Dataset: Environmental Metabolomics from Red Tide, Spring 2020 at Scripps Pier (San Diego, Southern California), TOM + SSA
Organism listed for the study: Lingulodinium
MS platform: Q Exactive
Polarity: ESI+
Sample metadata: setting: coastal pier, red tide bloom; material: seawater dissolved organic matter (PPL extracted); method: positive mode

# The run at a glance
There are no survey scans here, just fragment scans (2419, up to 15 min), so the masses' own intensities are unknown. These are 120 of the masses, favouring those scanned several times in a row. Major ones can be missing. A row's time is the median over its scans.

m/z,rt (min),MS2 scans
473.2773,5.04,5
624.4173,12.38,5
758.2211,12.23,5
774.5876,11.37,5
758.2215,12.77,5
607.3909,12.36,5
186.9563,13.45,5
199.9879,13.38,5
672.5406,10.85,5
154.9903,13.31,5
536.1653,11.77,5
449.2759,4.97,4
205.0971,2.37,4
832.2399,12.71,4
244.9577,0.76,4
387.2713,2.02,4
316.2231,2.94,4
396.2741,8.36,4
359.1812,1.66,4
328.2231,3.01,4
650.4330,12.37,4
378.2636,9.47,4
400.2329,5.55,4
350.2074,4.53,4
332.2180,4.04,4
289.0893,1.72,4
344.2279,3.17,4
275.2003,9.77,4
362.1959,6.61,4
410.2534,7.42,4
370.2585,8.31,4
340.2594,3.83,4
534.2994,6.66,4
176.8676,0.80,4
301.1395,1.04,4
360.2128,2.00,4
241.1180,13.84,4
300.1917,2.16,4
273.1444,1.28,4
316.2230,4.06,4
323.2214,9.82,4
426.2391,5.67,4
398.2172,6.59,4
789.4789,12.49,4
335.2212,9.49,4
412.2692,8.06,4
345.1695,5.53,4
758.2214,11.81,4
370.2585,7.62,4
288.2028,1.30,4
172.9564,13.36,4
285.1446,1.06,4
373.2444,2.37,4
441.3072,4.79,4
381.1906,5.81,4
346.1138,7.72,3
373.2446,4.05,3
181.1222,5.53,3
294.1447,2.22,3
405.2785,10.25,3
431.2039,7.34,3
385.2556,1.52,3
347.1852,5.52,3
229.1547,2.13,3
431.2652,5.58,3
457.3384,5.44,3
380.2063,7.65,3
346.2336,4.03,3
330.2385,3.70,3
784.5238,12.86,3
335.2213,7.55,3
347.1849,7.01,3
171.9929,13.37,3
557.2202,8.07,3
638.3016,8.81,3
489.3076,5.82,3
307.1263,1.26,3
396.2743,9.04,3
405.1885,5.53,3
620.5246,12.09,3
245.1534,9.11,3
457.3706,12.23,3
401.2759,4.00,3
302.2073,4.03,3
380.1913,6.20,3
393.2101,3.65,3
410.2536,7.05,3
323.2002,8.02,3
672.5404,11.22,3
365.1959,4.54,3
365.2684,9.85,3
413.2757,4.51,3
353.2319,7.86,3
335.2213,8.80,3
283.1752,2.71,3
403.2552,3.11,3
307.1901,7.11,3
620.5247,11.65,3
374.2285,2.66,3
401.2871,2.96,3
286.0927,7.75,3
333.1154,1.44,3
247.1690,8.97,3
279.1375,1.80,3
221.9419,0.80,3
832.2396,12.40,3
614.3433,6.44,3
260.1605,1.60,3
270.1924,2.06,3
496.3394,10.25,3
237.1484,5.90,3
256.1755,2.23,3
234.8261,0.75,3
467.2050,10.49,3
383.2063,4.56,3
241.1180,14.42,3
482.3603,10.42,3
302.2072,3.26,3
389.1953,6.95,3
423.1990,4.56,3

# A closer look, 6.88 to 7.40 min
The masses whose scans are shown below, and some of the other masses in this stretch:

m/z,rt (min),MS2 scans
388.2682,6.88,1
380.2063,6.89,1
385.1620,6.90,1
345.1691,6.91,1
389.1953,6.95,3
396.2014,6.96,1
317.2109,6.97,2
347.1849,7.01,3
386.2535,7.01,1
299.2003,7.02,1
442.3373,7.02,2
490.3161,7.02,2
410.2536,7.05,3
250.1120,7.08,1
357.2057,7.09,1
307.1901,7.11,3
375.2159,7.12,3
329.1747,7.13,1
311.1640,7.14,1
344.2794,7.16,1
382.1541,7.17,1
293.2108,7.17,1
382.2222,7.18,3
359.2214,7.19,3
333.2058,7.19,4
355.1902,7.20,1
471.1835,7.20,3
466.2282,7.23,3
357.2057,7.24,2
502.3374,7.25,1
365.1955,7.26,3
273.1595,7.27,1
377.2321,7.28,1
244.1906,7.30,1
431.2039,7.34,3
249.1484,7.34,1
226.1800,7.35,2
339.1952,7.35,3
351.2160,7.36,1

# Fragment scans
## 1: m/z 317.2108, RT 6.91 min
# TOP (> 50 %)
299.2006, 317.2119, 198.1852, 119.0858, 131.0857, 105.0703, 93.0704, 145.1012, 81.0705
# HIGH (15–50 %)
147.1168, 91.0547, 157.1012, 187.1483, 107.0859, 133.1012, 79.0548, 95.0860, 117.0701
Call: Composition C20H29O3+; not identified further. (p = 1.00).
Assigned peaks: 79.0548 = C6H7+ | 81.0705 = C6H9+ | 91.0547 = C7H7+ | 93.0704 = C7H9+ | 95.0860 = C7H11+ | 105.0703 = C8H9+ | 107.0859 = C8H11+ | 117.0701 = C9H9+ | 119.0858 = C9H11+ | 131.0857 = C10H11+ | 133.1012 = C10H13+ | 145.1012 = C11H13+ | 147.1168 = C11H15+ | 157.1012 = C12H13+ | 187.1483 = C14H19+ | 299.2006 = C20H27O2+ loss of H2O | 317.2119 = C20H29O3+ precursor

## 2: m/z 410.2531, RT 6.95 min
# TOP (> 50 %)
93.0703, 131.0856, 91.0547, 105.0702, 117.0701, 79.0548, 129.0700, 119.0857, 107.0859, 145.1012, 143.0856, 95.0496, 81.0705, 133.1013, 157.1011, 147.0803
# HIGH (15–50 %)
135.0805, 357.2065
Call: Composition C22H36NO6+; not identified further. (p = 1.00).
Assigned peaks: 79.0548 = C6H7+ | 81.0705 = C6H9+ | 91.0547 = C7H7+ | 93.0703 = C7H9+ | 95.0496 = C6H7O+ | 105.0702 = C8H9+ | 107.0859 = C8H11+ | 117.0701 = C9H9+ | 119.0857 = C9H11+ | 129.0700 = C10H9+ | 131.0856 = C10H11+ | 133.1013 = C10H13+ | 135.0805 = C9H11O+ | 143.0856 = C11H11+ | 145.1012 = C11H13+ | 147.0803 = C10H11O+ | 157.1011 = C12H13+ | 357.2065 = C22H29O4+ loss of 2 H2O + NH3

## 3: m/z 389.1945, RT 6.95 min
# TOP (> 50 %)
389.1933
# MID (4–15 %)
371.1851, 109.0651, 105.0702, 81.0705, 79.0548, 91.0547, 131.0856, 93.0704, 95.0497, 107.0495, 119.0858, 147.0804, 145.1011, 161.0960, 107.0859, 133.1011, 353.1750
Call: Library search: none. Formula: undetermined. Losses from the precursor: H2O to 371.1851, 2 H2O to 353.1750. Small ions: 145.1011 C11H13+, 133.1011 C10H13+, 131.0856 C10H11+, 119.0858 C9H11+, 109.0651 C7H9O+, 107.0859 C8H11+, 107.0495 C7H7O+, 105.0702 C8H9+, 95.0497 C6H7O+, 93.0704 C7H9+, 91.0547 C7H7+, 81.0705 C6H9+, 79.0548 C6H7+. Often a marker: 91.0547 (benzyl or tropylium); isomers are possible.

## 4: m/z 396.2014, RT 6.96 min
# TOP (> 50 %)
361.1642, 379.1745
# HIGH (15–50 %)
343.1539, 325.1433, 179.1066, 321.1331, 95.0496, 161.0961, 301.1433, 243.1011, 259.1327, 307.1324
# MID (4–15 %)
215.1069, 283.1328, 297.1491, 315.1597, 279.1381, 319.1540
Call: Composition C20H30NO7+; not identified further. (p = 1.00).
Assigned peaks: 95.0496 = C6H7O+ | 161.0961 = C11H13O+ | 179.1066 = C11H15O2+ | 215.1069 = C14H15O2+ | 259.1327 = C16H19O3+ | 279.1381 = C19H19O2+ | 283.1328 = C18H19O3+ | 297.1491 = C19H21O3+ | 301.1433 = C18H21O4+ | 307.1324 = C20H19O3+ | 315.1597 = C19H23O4+ | 319.1540 = C18H23O5+ loss of C2H7NO2 | 321.1331 = C17H21O6+ loss of C3H9NO | 325.1433 = C20H21O4+ | 343.1539 = C20H23O5+ loss of 2 H2O + NH3 | 361.1642 = C20H25O6+ loss of H2O + NH3 | 379.1745 = C20H27O7+ loss of NH3

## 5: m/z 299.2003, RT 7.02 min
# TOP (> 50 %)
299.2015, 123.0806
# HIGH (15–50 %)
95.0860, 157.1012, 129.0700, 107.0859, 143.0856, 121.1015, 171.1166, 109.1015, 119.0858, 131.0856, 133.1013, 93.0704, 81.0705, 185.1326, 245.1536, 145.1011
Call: Composition C20H27O2+; not identified further. (p = 1.00).
Assigned peaks: 81.0705 = C6H9+ | 93.0704 = C7H9+ | 95.0860 = C7H11+ | 107.0859 = C8H11+ | 109.1015 = C8H13+ | 119.0858 = C9H11+ | 121.1015 = C9H13+ | 123.0806 = C8H11O+ | 129.0700 = C10H9+ | 131.0856 = C10H11+ | 133.1013 = C10H13+ | 143.0856 = C11H11+ | 145.1011 = C11H13+ | 157.1012 = C12H13+ | 171.1166 = C13H15+ | 185.1326 = C14H17+ | 245.1536 = C16H21O2+ loss of C4H6 | 299.2015 = C20H27O2+ precursor

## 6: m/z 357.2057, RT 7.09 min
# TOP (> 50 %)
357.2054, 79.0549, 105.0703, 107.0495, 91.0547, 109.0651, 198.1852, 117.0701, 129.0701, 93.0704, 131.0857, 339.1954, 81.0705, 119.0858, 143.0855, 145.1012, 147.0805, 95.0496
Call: Composition C22H29O4+; not identified further. (p = 0.94).
Assigned peaks: 79.0549 = C6H7+ | 81.0705 = C6H9+ | 91.0547 = C7H7+ | 93.0704 = C7H9+ | 95.0496 = C6H7O+ | 105.0703 = C8H9+ | 107.0495 = C7H7O+ | 109.0651 = C7H9O+ | 117.0701 = C9H9+ | 119.0858 = C9H11+ | 129.0701 = C10H9+ | 131.0857 = C10H11+ | 143.0855 = C11H11+ | 145.1012 = C11H13+ | 147.0805 = C10H11O+ | 339.1954 = C22H27O3+ loss of H2O | 357.2054 = C22H29O4+ precursor

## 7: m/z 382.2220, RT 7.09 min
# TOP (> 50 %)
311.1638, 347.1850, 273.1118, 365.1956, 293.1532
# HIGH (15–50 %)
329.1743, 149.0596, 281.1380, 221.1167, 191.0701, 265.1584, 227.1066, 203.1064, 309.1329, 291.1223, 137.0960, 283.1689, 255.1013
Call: Ion C20H32NO6+, likely [M+NH4]+ of C20H28O6; structure open. (p = 0.99).
Assigned peaks: 137.0960 = C9H13O+ | 149.0596 = C9H9O2+ | 191.0701 = C11H11O3+ | 203.1064 = C13H15O2+ | 221.1167 = C13H17O3+ | 265.1584 = C19H21O+ | 281.1380 = C15H21O5+ | 283.1689 = C19H23O2+ | 293.1532 = C20H21O2+ | 309.1329 = C16H21O6+ loss of C4H11N | 311.1638 = C20H23O3+ | 329.1743 = C20H25O4+ loss of 2 H2O + NH3 | 347.1850 = C20H27O5+ loss of H2O + NH3 | 365.1956 = C20H29O6+ loss of NH3

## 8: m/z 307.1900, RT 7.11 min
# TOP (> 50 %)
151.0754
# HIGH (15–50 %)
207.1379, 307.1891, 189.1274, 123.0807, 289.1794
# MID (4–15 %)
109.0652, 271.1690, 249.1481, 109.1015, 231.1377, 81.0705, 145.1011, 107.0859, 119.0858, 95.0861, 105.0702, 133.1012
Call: Composition C18H27O4+; not identified further. (p = 1.00).
Assigned peaks: 81.0705 = C6H9+ | 95.0861 = C7H11+ | 105.0702 = C8H9+ | 107.0859 = C8H11+ | 109.0652 = C7H9O+ | 109.1015 = C8H13+ | 119.0858 = C9H11+ | 123.0807 = C8H11O+ | 133.1012 = C10H13+ | 145.1011 = C11H13+ | 151.0754 = C9H11O2+ | 189.1274 = C13H17O+ | 207.1379 = C13H19O2+ | 231.1377 = C15H19O2+ loss of C3H8O2 | 249.1481 = C15H21O3+ loss of C3H6O | 271.1690 = C18H23O2+ loss of 2 H2O | 289.1794 = C18H25O3+ loss of H2O | 307.1891 = C18H27O4+ precursor

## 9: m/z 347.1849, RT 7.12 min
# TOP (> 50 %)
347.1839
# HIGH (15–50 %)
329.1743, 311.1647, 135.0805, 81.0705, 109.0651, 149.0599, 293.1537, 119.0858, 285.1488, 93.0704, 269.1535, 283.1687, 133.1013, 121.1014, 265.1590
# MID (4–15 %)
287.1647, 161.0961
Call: Composition C20H27O5+; not identified further. (p = 1.00).
Assigned peaks: 81.0705 = C6H9+ | 93.0704 = C7H9+ | 109.0651 = C7H9O+ | 119.0858 = C9H11+ | 121.1014 = C9H13+ | 133.1013 = C10H13+ | 135.0805 = C9H11O+ | 149.0599 = C9H9O2+ | 161.0961 = C11H13O+ | 265.1590 = C19H21O+ | 269.1535 = C18H21O2+ loss of C2H6O3 | 283.1687 = C19H23O2+ loss of CH2O2 + H2O | 285.1488 = C18H21O3+ loss of C2H6O2 | 287.1647 = C18H23O3+ loss of C2H4O2 | 293.1537 = C20H21O2+ loss of 3 H2O | 311.1647 = C20H23O3+ loss of 2 H2O | 329.1743 = C20H25O4+ loss of H2O | 347.1839 = C20H27O5+ precursor

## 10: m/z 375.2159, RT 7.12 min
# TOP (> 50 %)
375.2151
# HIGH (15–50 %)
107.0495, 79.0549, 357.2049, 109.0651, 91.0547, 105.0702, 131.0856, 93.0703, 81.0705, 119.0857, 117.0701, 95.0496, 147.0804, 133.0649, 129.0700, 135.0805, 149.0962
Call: Composition C22H31O5+; not identified further. (p = 1.00).
Assigned peaks: 79.0549 = C6H7+ | 81.0705 = C6H9+ | 91.0547 = C7H7+ | 93.0703 = C7H9+ | 95.0496 = C6H7O+ | 105.0702 = C8H9+ | 107.0495 = C7H7O+ | 109.0651 = C7H9O+ | 117.0701 = C9H9+ | 119.0857 = C9H11+ | 129.0700 = C10H9+ | 131.0856 = C10H11+ | 133.0649 = C9H9O+ | 135.0805 = C9H11O+ | 147.0804 = C10H11O+ | 149.0962 = C10H13O+ | 375.2151 = C22H31O5+ precursor

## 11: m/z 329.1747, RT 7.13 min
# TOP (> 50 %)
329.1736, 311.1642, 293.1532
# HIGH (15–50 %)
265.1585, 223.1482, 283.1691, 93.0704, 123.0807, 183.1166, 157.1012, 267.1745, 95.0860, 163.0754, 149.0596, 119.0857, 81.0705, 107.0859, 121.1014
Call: Appears at about the same time as scan 7, and the two masses fit one molecule, C20H28O6, as [M+NH4]+ there and [M+H-2H2O]+ here. So this ion is probably C20H25O4+.
Assigned peaks: 81.0705 = C6H9+ | 93.0704 = C7H9+ | 95.0860 = C7H11+ | 107.0859 = C8H11+ | 119.0857 = C9H11+ | 121.1014 = C9H13+ | 123.0807 = C8H11O+ | 149.0596 = C9H9O2+ | 157.1012 = C12H13+ | 163.0754 = C10H11O2+ | 183.1166 = C14H15+ | 223.1482 = C17H19+ | 265.1585 = C19H21O+ loss of CH2O2 + H2O | 267.1745 = C19H23O+ loss of CH2O3 | 283.1691 = C19H23O2+ loss of CH2O2 | 293.1532 = C20H21O2+ loss of 2 H2O | 311.1642 = C20H23O3+ loss of H2O | 329.1736 = C20H25O4+ precursor

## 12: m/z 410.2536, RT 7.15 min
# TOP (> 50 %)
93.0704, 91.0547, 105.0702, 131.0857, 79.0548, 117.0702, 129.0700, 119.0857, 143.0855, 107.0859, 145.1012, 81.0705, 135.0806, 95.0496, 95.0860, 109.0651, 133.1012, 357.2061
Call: Ion C22H36NO6+, likely [M+NH4]+ of C22H32O6; structure open. (p = 0.98).
Chance of each structure for C22H32O6 [M+NH4]+: 10-hydroperoxy-h4-neuroprostane, CCC=CCC1C2CC(OO2)C1C=CC(CC=CCC=CCCC(=O)O)OO, p=0.09 | 11-Hydroperoxy-H4-neuroprostane, CCC=CCC=CCC=CCC(C=CC1C2CC(OO2)C1CCC(=O)O)OO, p=0.09 | CCC=CCC=CCC(C=CC1C2CC(OO2)C1CC=CCCC(=O)O)OO, p=0.04 | CCC=CCC=CCC=CC=CC1CC(C(CC=CCCC(=O)O)OO)OO1, p=0.03 | none of these, p=0.75
Assigned peaks: 79.0548 = C6H7+ | 81.0705 = C6H9+ | 91.0547 = C7H7+ | 93.0704 = C7H9+ | 95.0496 = C6H7O+ | 95.0860 = C7H11+ | 105.0702 = C8H9+ | 107.0859 = C8H11+ | 109.0651 = C7H9O+ | 117.0702 = C9H9+ | 119.0857 = C9H11+ | 129.0700 = C10H9+ | 131.0857 = C10H11+ | 133.1012 = C10H13+ | 135.0806 = C9H11O+ | 143.0855 = C11H11+ | 145.1012 = C11H13+ | 357.2061 = C22H29O4+ loss of 2 H2O + NH3

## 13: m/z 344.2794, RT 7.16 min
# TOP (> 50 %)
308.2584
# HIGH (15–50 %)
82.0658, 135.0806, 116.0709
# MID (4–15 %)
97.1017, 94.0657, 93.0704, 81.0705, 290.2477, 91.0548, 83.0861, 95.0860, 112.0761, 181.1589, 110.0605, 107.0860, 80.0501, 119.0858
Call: Composition C19H38NO4+; not identified further. (p = 0.99).
Assigned peaks: 80.0501 = C5H6N+ | 81.0705 = C6H9+ | 82.0658 = C5H8N+ | 83.0861 = C6H11+ | 91.0548 = C7H7+ | 93.0704 = C7H9+ | 94.0657 = C6H8N+ | 95.0860 = C7H11+ | 97.1017 = C7H13+ | 107.0860 = C8H11+ | 110.0605 = C6H8NO+ | 112.0761 = C6H10NO+ | 116.0709 = C5H10NO2+ | 119.0858 = C9H11+ | 135.0806 = C9H11O+ | 181.1589 = C12H21O+ | 290.2477 = C19H32NO+ loss of 3 H2O | 308.2584 = C19H34NO2+ loss of 2 H2O

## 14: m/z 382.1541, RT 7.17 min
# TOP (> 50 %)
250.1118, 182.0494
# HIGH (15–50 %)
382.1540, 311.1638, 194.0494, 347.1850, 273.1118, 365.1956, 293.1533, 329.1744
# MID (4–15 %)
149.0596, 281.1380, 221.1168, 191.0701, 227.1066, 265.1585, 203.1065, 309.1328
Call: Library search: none. Formula: undetermined. Losses from the precursor: C5H8O4 to 250.1118.

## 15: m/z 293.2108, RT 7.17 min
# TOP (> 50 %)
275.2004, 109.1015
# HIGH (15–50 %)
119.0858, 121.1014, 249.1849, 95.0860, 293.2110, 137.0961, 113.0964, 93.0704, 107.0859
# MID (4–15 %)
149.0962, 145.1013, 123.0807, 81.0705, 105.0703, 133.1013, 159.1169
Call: Composition C18H29O3+; not identified further. (p = 1.00).
Assigned peaks: 81.0705 = C6H9+ | 93.0704 = C7H9+ | 95.0860 = C7H11+ | 105.0703 = C8H9+ | 107.0859 = C8H11+ | 109.1015 = C8H13+ | 113.0964 = C7H13O+ | 119.0858 = C9H11+ | 121.1014 = C9H13+ | 123.0807 = C8H11O+ | 133.1013 = C10H13+ | 137.0961 = C9H13O+ | 145.1013 = C11H13+ | 149.0962 = C10H13O+ | 159.1169 = C12H15+ | 249.1849 = C16H25O2+ loss of C2H4O | 275.2004 = C18H27O2+ loss of H2O | 293.2110 = C18H29O3+ precursor

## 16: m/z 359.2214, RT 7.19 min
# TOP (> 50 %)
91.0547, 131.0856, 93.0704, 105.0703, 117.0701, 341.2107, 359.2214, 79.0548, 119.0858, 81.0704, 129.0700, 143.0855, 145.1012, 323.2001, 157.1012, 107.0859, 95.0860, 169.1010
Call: Ion C22H31O4+, likely [M+H]+ of C22H30O4; structure open. (p = 0.96).
Chance of each structure for C22H30O4 [M+H]+: Canrenoic acid, CC12CCC(=O)C=C1C=CC1C2CCC2(C)C1CCC2(O)CCC(=O)O, p=0.24 | 13-epi-13-J4-NeuroP, CCC1C(=O)C=CC1C=CC(O)CC=CCC=CCC=CCCC(=O)O, p=0.04 | none of these, p=0.72
Assigned peaks: 79.0548 = C6H7+ | 81.0704 = C6H9+ | 91.0547 = C7H7+ | 93.0704 = C7H9+ | 95.0860 = C7H11+ | 105.0703 = C8H9+ | 107.0859 = C8H11+ | 117.0701 = C9H9+ | 119.0858 = C9H11+ | 129.0700 = C10H9+ | 131.0856 = C10H11+ | 143.0855 = C11H11+ | 145.1012 = C11H13+ | 157.1012 = C12H13+ | 169.1010 = C13H13+ | 323.2001 = C22H27O2+ loss of 2 H2O | 341.2107 = C22H29O3+ loss of H2O | 359.2214 = C22H31O4+ precursor

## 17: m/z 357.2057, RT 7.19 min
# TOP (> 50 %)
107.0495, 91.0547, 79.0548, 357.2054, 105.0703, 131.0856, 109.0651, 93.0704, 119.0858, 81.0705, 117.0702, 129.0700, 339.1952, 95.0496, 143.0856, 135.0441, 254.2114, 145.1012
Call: Composition C22H29O4+; not identified further. (p = 1.00).
Assigned peaks: 79.0548 = C6H7+ | 81.0705 = C6H9+ | 91.0547 = C7H7+ | 93.0704 = C7H9+ | 95.0496 = C6H7O+ | 105.0703 = C8H9+ | 107.0495 = C7H7O+ | 109.0651 = C7H9O+ | 117.0702 = C9H9+ | 119.0858 = C9H11+ | 129.0700 = C10H9+ | 131.0856 = C10H11+ | 135.0441 = C8H7O2+ | 143.0856 = C11H11+ | 145.1012 = C11H13+ | 339.1952 = C22H27O3+ loss of H2O | 357.2054 = C22H29O4+ precursor

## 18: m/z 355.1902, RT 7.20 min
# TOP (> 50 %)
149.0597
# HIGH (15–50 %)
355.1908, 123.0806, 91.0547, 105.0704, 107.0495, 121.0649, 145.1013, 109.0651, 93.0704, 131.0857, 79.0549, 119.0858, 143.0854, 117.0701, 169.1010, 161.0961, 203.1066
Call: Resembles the [M+H]+ spectrum of Canrenoic acid (CC12CCC(=O)C=C1C=CC1C2CCC2(C)C1CCC2(O)CCC(=O)O, m/z 359.2217); the precursor differs by -H4. Likely C22H26O4, observed as [M+H]+. Treat the relationship as a lead only.
Assigned peaks: 79.0549 = C6H7+ | 91.0547 = C7H7+ | 93.0704 = C7H9+ | 105.0704 = C8H9+ | 107.0495 = C7H7O+ | 109.0651 = C7H9O+ | 117.0701 = C9H9+ | 119.0858 = C9H11+ | 121.0649 = C8H9O+ | 123.0806 = C8H11O+ | 131.0857 = C10H11+ | 143.0854 = C11H11+ | 145.1013 = C11H13+ | 161.0961 = C11H13O+ | 169.1010 = C13H13+ | 355.1908 = C22H27O4+ precursor

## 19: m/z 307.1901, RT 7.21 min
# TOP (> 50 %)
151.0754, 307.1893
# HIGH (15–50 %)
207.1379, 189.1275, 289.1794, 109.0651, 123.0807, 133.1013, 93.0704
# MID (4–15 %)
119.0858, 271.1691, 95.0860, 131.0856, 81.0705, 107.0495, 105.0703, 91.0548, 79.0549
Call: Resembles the [M+H-H2O]+ spectrum of FA 18:4+1O (CCC=CCC1C(=O)C=CC1CCCCCCCC(=O)O, m/z 275.2006); the precursor differs by +O2. Ion formula C18H27O4+. The formula is firmer than the structure.
Assigned peaks: 79.0549 = C6H7+ | 81.0705 = C6H9+ | 91.0548 = C7H7+ | 93.0704 = C7H9+ | 95.0860 = C7H11+ | 105.0703 = C8H9+ | 107.0495 = C7H7O+ | 109.0651 = C7H9O+ | 119.0858 = C9H11+ | 123.0807 = C8H11O+ | 131.0856 = C10H11+ | 133.1013 = C10H13+ | 151.0754 = C9H11O2+ | 207.1379 = C13H19O2+ | 271.1691 = C18H23O2+ loss of 2 H2O | 289.1794 = C18H25O3+ loss of H2O | 307.1893 = C18H27O4+ precursor

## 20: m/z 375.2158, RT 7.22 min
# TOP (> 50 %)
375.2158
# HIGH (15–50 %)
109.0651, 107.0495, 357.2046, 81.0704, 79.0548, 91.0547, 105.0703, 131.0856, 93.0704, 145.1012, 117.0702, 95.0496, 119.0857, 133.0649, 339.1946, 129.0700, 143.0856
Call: Composition C22H31O5+; not identified further. (p = 1.00).
Assigned peaks: 79.0548 = C6H7+ | 81.0704 = C6H9+ | 91.0547 = C7H7+ | 93.0704 = C7H9+ | 95.0496 = C6H7O+ | 105.0703 = C8H9+ | 107.0495 = C7H7O+ | 109.0651 = C7H9O+ | 117.0702 = C9H9+ | 119.0857 = C9H11+ | 129.0700 = C10H9+ | 131.0856 = C10H11+ | 133.0649 = C9H9O+ | 143.0856 = C11H11+ | 145.1012 = C11H13+ | 375.2158 = C22H31O5+ precursor

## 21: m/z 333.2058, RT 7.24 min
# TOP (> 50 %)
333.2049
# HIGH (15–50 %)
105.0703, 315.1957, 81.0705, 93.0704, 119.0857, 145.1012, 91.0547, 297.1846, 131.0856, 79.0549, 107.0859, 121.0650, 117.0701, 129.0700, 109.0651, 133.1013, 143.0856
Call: Composition C20H29O4+; not identified further. (p = 1.00).
Assigned peaks: 79.0549 = C6H7+ | 81.0705 = C6H9+ | 91.0547 = C7H7+ | 93.0704 = C7H9+ | 105.0703 = C8H9+ | 107.0859 = C8H11+ | 109.0651 = C7H9O+ | 117.0701 = C9H9+ | 119.0857 = C9H11+ | 121.0650 = C8H9O+ | 129.0700 = C10H9+ | 131.0856 = C10H11+ | 133.1013 = C10H13+ | 143.0856 = C11H11+ | 145.1012 = C11H13+ | 297.1846 = C20H25O2+ loss of 2 H2O | 315.1957 = C20H27O3+ loss of H2O | 333.2049 = C20H29O4+ precursor

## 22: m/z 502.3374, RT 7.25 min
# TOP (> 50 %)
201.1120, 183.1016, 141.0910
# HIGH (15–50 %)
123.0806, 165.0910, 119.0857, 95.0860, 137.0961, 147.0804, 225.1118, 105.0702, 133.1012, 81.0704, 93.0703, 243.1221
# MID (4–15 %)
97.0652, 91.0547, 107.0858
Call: Ion C26H48NO8+, likely [M+NH4]+ of C26H44O8; structure open. (p = 0.94).
Assigned peaks: 81.0704 = C6H9+ | 91.0547 = C7H7+ | 93.0703 = C7H9+ | 95.0860 = C7H11+ | 97.0652 = C6H9O+ | 105.0702 = C8H9+ | 107.0858 = C8H11+ | 119.0857 = C9H11+ | 123.0806 = C8H11O+ | 133.1012 = C10H13+ | 137.0961 = C9H13O+ | 141.0910 = C8H13O2+ | 147.0804 = C10H11O+ | 165.0910 = C10H13O2+ | 183.1016 = C10H15O3+ | 201.1120 = C10H17O4+ | 225.1118 = C12H17O4+ | 243.1221 = C12H19O5+

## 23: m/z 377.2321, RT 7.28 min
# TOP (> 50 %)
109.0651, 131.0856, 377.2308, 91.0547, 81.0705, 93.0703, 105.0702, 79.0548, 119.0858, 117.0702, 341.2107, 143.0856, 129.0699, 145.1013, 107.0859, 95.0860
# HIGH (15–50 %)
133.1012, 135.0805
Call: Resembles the [M+H]+ spectrum of 7-hydroxy-1,4a-dimethyl-9-oxo-7-propan-2-yl-2,3,4,4b,5,6,10,10a-octahydrophenanthrene-1-carboxylic acid (CC(C)C1(O)C=C2C(=O)CC3C(C)(C(=O)O)CCCC3(C)C2CC1, m/z 335.2217); the precursor differs by +C2H2O. Formula C22H32O5, [M+H]+. The scaffold is a hypothesis.
Assigned peaks: 79.0548 = C6H7+ | 81.0705 = C6H9+ | 91.0547 = C7H7+ | 93.0703 = C7H9+ | 95.0860 = C7H11+ | 105.0702 = C8H9+ | 107.0859 = C8H11+ | 109.0651 = C7H9O+ | 117.0702 = C9H9+ | 119.0858 = C9H11+ | 129.0699 = C10H9+ | 131.0856 = C10H11+ | 133.1012 = C10H13+ | 135.0805 = C9H11O+ | 143.0856 = C11H11+ | 145.1013 = C11H13+ | 377.2308 = C22H33O5+ precursor

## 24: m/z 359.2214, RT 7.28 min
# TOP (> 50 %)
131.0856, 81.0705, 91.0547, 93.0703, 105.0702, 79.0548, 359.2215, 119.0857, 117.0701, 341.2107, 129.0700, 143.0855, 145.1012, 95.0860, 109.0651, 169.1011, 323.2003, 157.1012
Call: Composition C22H31O4+; not identified further. (p = 1.00).
Assigned peaks: 79.0548 = C6H7+ | 81.0705 = C6H9+ | 91.0547 = C7H7+ | 93.0703 = C7H9+ | 95.0860 = C7H11+ | 105.0702 = C8H9+ | 109.0651 = C7H9O+ | 117.0701 = C9H9+ | 119.0857 = C9H11+ | 129.0700 = C10H9+ | 131.0856 = C10H11+ | 143.0855 = C11H11+ | 145.1012 = C11H13+ | 157.1012 = C12H13+ | 169.1011 = C13H13+ | 323.2003 = C22H27O2+ loss of 2 H2O | 341.2107 = C22H29O3+ loss of H2O | 359.2215 = C22H31O4+ precursor

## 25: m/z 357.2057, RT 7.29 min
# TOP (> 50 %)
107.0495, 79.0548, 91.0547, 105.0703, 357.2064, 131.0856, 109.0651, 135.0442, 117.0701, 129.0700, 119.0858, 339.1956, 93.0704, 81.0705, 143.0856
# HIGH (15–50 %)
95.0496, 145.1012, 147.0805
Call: Composition C22H29O4+; not identified further. (p = 0.94).
Assigned peaks: 79.0548 = C6H7+ | 81.0705 = C6H9+ | 91.0547 = C7H7+ | 93.0704 = C7H9+ | 95.0496 = C6H7O+ | 105.0703 = C8H9+ | 107.0495 = C7H7O+ | 109.0651 = C7H9O+ | 117.0701 = C9H9+ | 119.0858 = C9H11+ | 129.0700 = C10H9+ | 131.0856 = C10H11+ | 135.0442 = C8H7O2+ | 143.0856 = C11H11+ | 145.1012 = C11H13+ | 147.0805 = C10H11O+ | 339.1956 = C22H27O3+ loss of H2O | 357.2064 = C22H29O4+ precursor

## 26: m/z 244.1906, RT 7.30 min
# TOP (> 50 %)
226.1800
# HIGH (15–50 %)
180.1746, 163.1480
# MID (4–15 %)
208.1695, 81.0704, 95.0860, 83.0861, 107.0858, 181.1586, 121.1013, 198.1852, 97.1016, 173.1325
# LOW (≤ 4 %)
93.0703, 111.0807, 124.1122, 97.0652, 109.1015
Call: Ion C13H26NO3+, likely [M+H]+ of C13H25NO3; structure open. (p = 0.99). Likely class: Fatty Acyls.
Chance of each structure for C13H25NO3 [M+H]+: 13-amino-13-oxotridecanoic acid, NC(=O)CCCCCCCCCCCC(=O)O (in silico), p=0.21 | none of these, p=0.79
Assigned peaks: 81.0704 = C6H9+ | 83.0861 = C6H11+ | 95.0860 = C7H11+ | 97.1016 = C7H13+ | 107.0858 = C8H11+ | 121.1013 = C9H13+ | 163.1480 = C12H19+ | 173.1325 = C13H17+ | 180.1746 = C12H22N+ loss of CH2O2 + H2O | 181.1586 = C12H21O+ loss of CH5NO2 | 198.1852 = C12H24NO+ loss of CH2O2 | 208.1695 = C13H22NO+ loss of 2 H2O | 226.1800 = C13H24NO2+ loss of H2O

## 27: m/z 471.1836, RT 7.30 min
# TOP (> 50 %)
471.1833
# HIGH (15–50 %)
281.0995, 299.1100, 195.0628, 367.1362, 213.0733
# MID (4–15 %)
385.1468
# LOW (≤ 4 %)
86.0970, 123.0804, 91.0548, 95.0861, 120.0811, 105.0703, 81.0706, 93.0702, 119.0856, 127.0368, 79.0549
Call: [M+Na]+ of C20H32O11, probably CC(O)CC(=O)OC(C)CC(=O)OC(C)CC(=O)OC(C)CC(=O)OC(C)CC(=O)O. (p = 0.77). Likely class: Carboxylic acids and derivatives.
Chance of each structure for C20H32O11 [M+Na]+: CC(O)CC(=O)OC(C)CC(=O)OC(C)CC(=O)OC(C)CC(=O)OC(C)CC(=O)O, p=0.77 | none of these, p=0.23
Assigned peaks: 91.0548 = C7H7+ | 123.0804 = C8H11O+ | 195.0628 = C8H12NaO4+ | 213.0733 = C8H14NaO5+ | 281.0995 = C12H18NaO6+ | 299.1100 = C12H20NaO7+ | 367.1362 = C16H24NaO8+ | 385.1468 = C16H26NaO9+ loss of C4H6O2 | 471.1833 = C20H32NaO11+ precursor

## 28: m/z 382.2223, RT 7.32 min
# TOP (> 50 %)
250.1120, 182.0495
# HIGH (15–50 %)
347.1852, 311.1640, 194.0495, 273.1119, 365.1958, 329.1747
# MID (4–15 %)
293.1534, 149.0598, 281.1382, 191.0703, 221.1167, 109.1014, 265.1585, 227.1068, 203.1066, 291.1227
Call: Ion C20H32NO6+, likely [M+NH4]+ of C20H28O6; structure open. Some main peaks are unassigned, so the spectrum may be mixed.

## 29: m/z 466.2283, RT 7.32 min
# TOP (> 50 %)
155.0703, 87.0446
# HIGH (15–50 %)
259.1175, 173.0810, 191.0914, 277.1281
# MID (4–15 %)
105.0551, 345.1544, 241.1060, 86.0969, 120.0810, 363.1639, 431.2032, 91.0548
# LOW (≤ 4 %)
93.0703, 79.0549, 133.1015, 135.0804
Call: Comes out with scan 27, and together they fit one molecule, C20H32O11, as [M+Na]+ there and [M+NH4]+ here. [M+NH4]+ of C20H32O11, probably CC(O)CC(=O)OC(C)CC(=O)OC(C)CC(=O)OC(C)CC(=O)OC(C)CC(=O)O. (p = 0.72). Likely class: Carboxylic acids and derivatives.
Chance of each structure for C20H32O11 [M+NH4]+: CC(O)CC(=O)OC(C)CC(=O)OC(C)CC(=O)OC(C)CC(=O)OC(C)CC(=O)O, p=0.72 | none of these, p=0.28
Assigned peaks: 87.0446 = C4H7O2+ | 91.0548 = C7H7+ | 105.0551 = C4H9O3+ | 155.0703 = C8H11O3+ | 173.0810 = C8H13O4+ | 191.0914 = C8H15O5+ | 259.1175 = C12H19O6+ | 277.1281 = C12H21O7+ | 345.1544 = C16H25O8+

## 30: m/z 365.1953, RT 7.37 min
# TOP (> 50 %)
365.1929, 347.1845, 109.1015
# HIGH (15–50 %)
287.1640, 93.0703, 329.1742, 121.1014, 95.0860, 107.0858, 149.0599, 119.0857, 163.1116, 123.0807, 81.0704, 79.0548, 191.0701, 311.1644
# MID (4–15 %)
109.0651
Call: This mass peaks at the same time as that of scan 7, and together they fit one molecule, C20H28O6, as [M+NH4]+ there and [M+H]+ here. Without that clue: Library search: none. Formula: undetermined. Losses from the precursor: H2O to 347.1845, 2 H2O to 329.1742, 3 H2O to 311.1644. Small ions: 163.1116 C11H15O+, 123.0807 C8H11O+, 121.1014 C9H13+, 119.0857 C9H11+, 109.1015 C8H13+, 109.0651 C7H9O+, 107.0858 C8H11+, 95.0860 C7H11+, 93.0703 C7H9+, 81.0704 C6H9+, 79.0548 C6H7+.

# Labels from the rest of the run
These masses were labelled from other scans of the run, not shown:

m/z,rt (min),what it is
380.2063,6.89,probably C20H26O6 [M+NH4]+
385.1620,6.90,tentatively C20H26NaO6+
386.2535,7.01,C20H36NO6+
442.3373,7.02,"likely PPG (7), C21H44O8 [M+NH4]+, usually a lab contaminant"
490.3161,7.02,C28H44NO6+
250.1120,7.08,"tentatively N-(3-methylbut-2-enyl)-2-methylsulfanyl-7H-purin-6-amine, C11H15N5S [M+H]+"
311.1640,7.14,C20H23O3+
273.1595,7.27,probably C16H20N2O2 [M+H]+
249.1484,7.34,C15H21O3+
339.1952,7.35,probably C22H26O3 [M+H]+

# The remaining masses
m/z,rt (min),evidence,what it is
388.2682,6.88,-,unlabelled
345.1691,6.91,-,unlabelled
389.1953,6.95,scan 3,unlabelled
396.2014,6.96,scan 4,C20H30NO7+
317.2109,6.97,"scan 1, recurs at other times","C20H29O3+ (perhaps background, or a peak's tail)"
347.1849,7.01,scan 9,C20H27O5+
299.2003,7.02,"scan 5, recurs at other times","C20H27O2+ (perhaps background, or a peak's tail)"
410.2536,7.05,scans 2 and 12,probably C22H32O6 [M+NH4]+
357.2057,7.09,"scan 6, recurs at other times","C22H29O4+ (perhaps background, or a peak's tail)"
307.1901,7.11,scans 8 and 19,C18H27O4+
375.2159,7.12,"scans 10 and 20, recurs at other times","C22H31O5+ (perhaps background, or a peak's tail)"
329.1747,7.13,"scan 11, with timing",probably [M+H-2H2O]+ of the molecule that gives 382.2222 (C20H28O6)
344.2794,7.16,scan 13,C19H38NO4+
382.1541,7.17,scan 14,unlabelled
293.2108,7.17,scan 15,C18H29O3+
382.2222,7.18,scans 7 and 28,probably C20H28O6 [M+NH4]+
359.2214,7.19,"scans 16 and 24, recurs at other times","probably C22H30O4 [M+H]+ (perhaps background, or a peak's tail)"
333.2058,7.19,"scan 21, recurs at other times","C20H29O4+ (perhaps background, or a peak's tail)"
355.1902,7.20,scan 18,probably C22H26O4 [M+H]+
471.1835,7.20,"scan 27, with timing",probably [M+Na]+ of the molecule that gives 466.2282 (C20H32O11)
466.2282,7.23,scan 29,"likely CC(O)CC(=O)OC(C)CC(=O)OC(C)CC(=O)OC(C)CC(=O)OC(C)CC(=O)O, C20H32O11 [M+NH4]+"
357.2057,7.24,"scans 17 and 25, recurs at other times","C22H29O4+ (perhaps background, or a peak's tail)"
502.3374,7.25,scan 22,probably C26H44O8 [M+NH4]+
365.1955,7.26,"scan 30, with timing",probably [M+H]+ of the molecule that gives 382.2222 (C20H28O6)
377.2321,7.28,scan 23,probably C22H32O5 [M+H]+
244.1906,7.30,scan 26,probably C13H25NO3 [M+H]+
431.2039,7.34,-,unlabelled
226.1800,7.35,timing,probably [M+H-H2O]+ of the molecule that gives 244.1906 (C13H25NO3)
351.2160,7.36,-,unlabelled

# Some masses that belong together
- At 7.18 min, 3 masses probably come from one molecule, C20H28O6: 382.2222 [M+NH4]+, 365.1955 [M+H]+ and 329.1747 [M+H-2H2O]+.
- At 7.23 min, 2 masses probably come from one molecule, likely CC(O)CC(=O)OC(C)CC(=O)OC(C)CC(=O)OC(C)CC(=O)OC(C)CC(=O)O (C20H32O11): 466.2282 [M+NH4]+ and 471.1835 [M+Na]+.
- At 7.30 min, 2 masses probably come from one molecule, C13H25NO3: 244.1906 [M+H]+ and 226.1800 [M+H-H2O]+.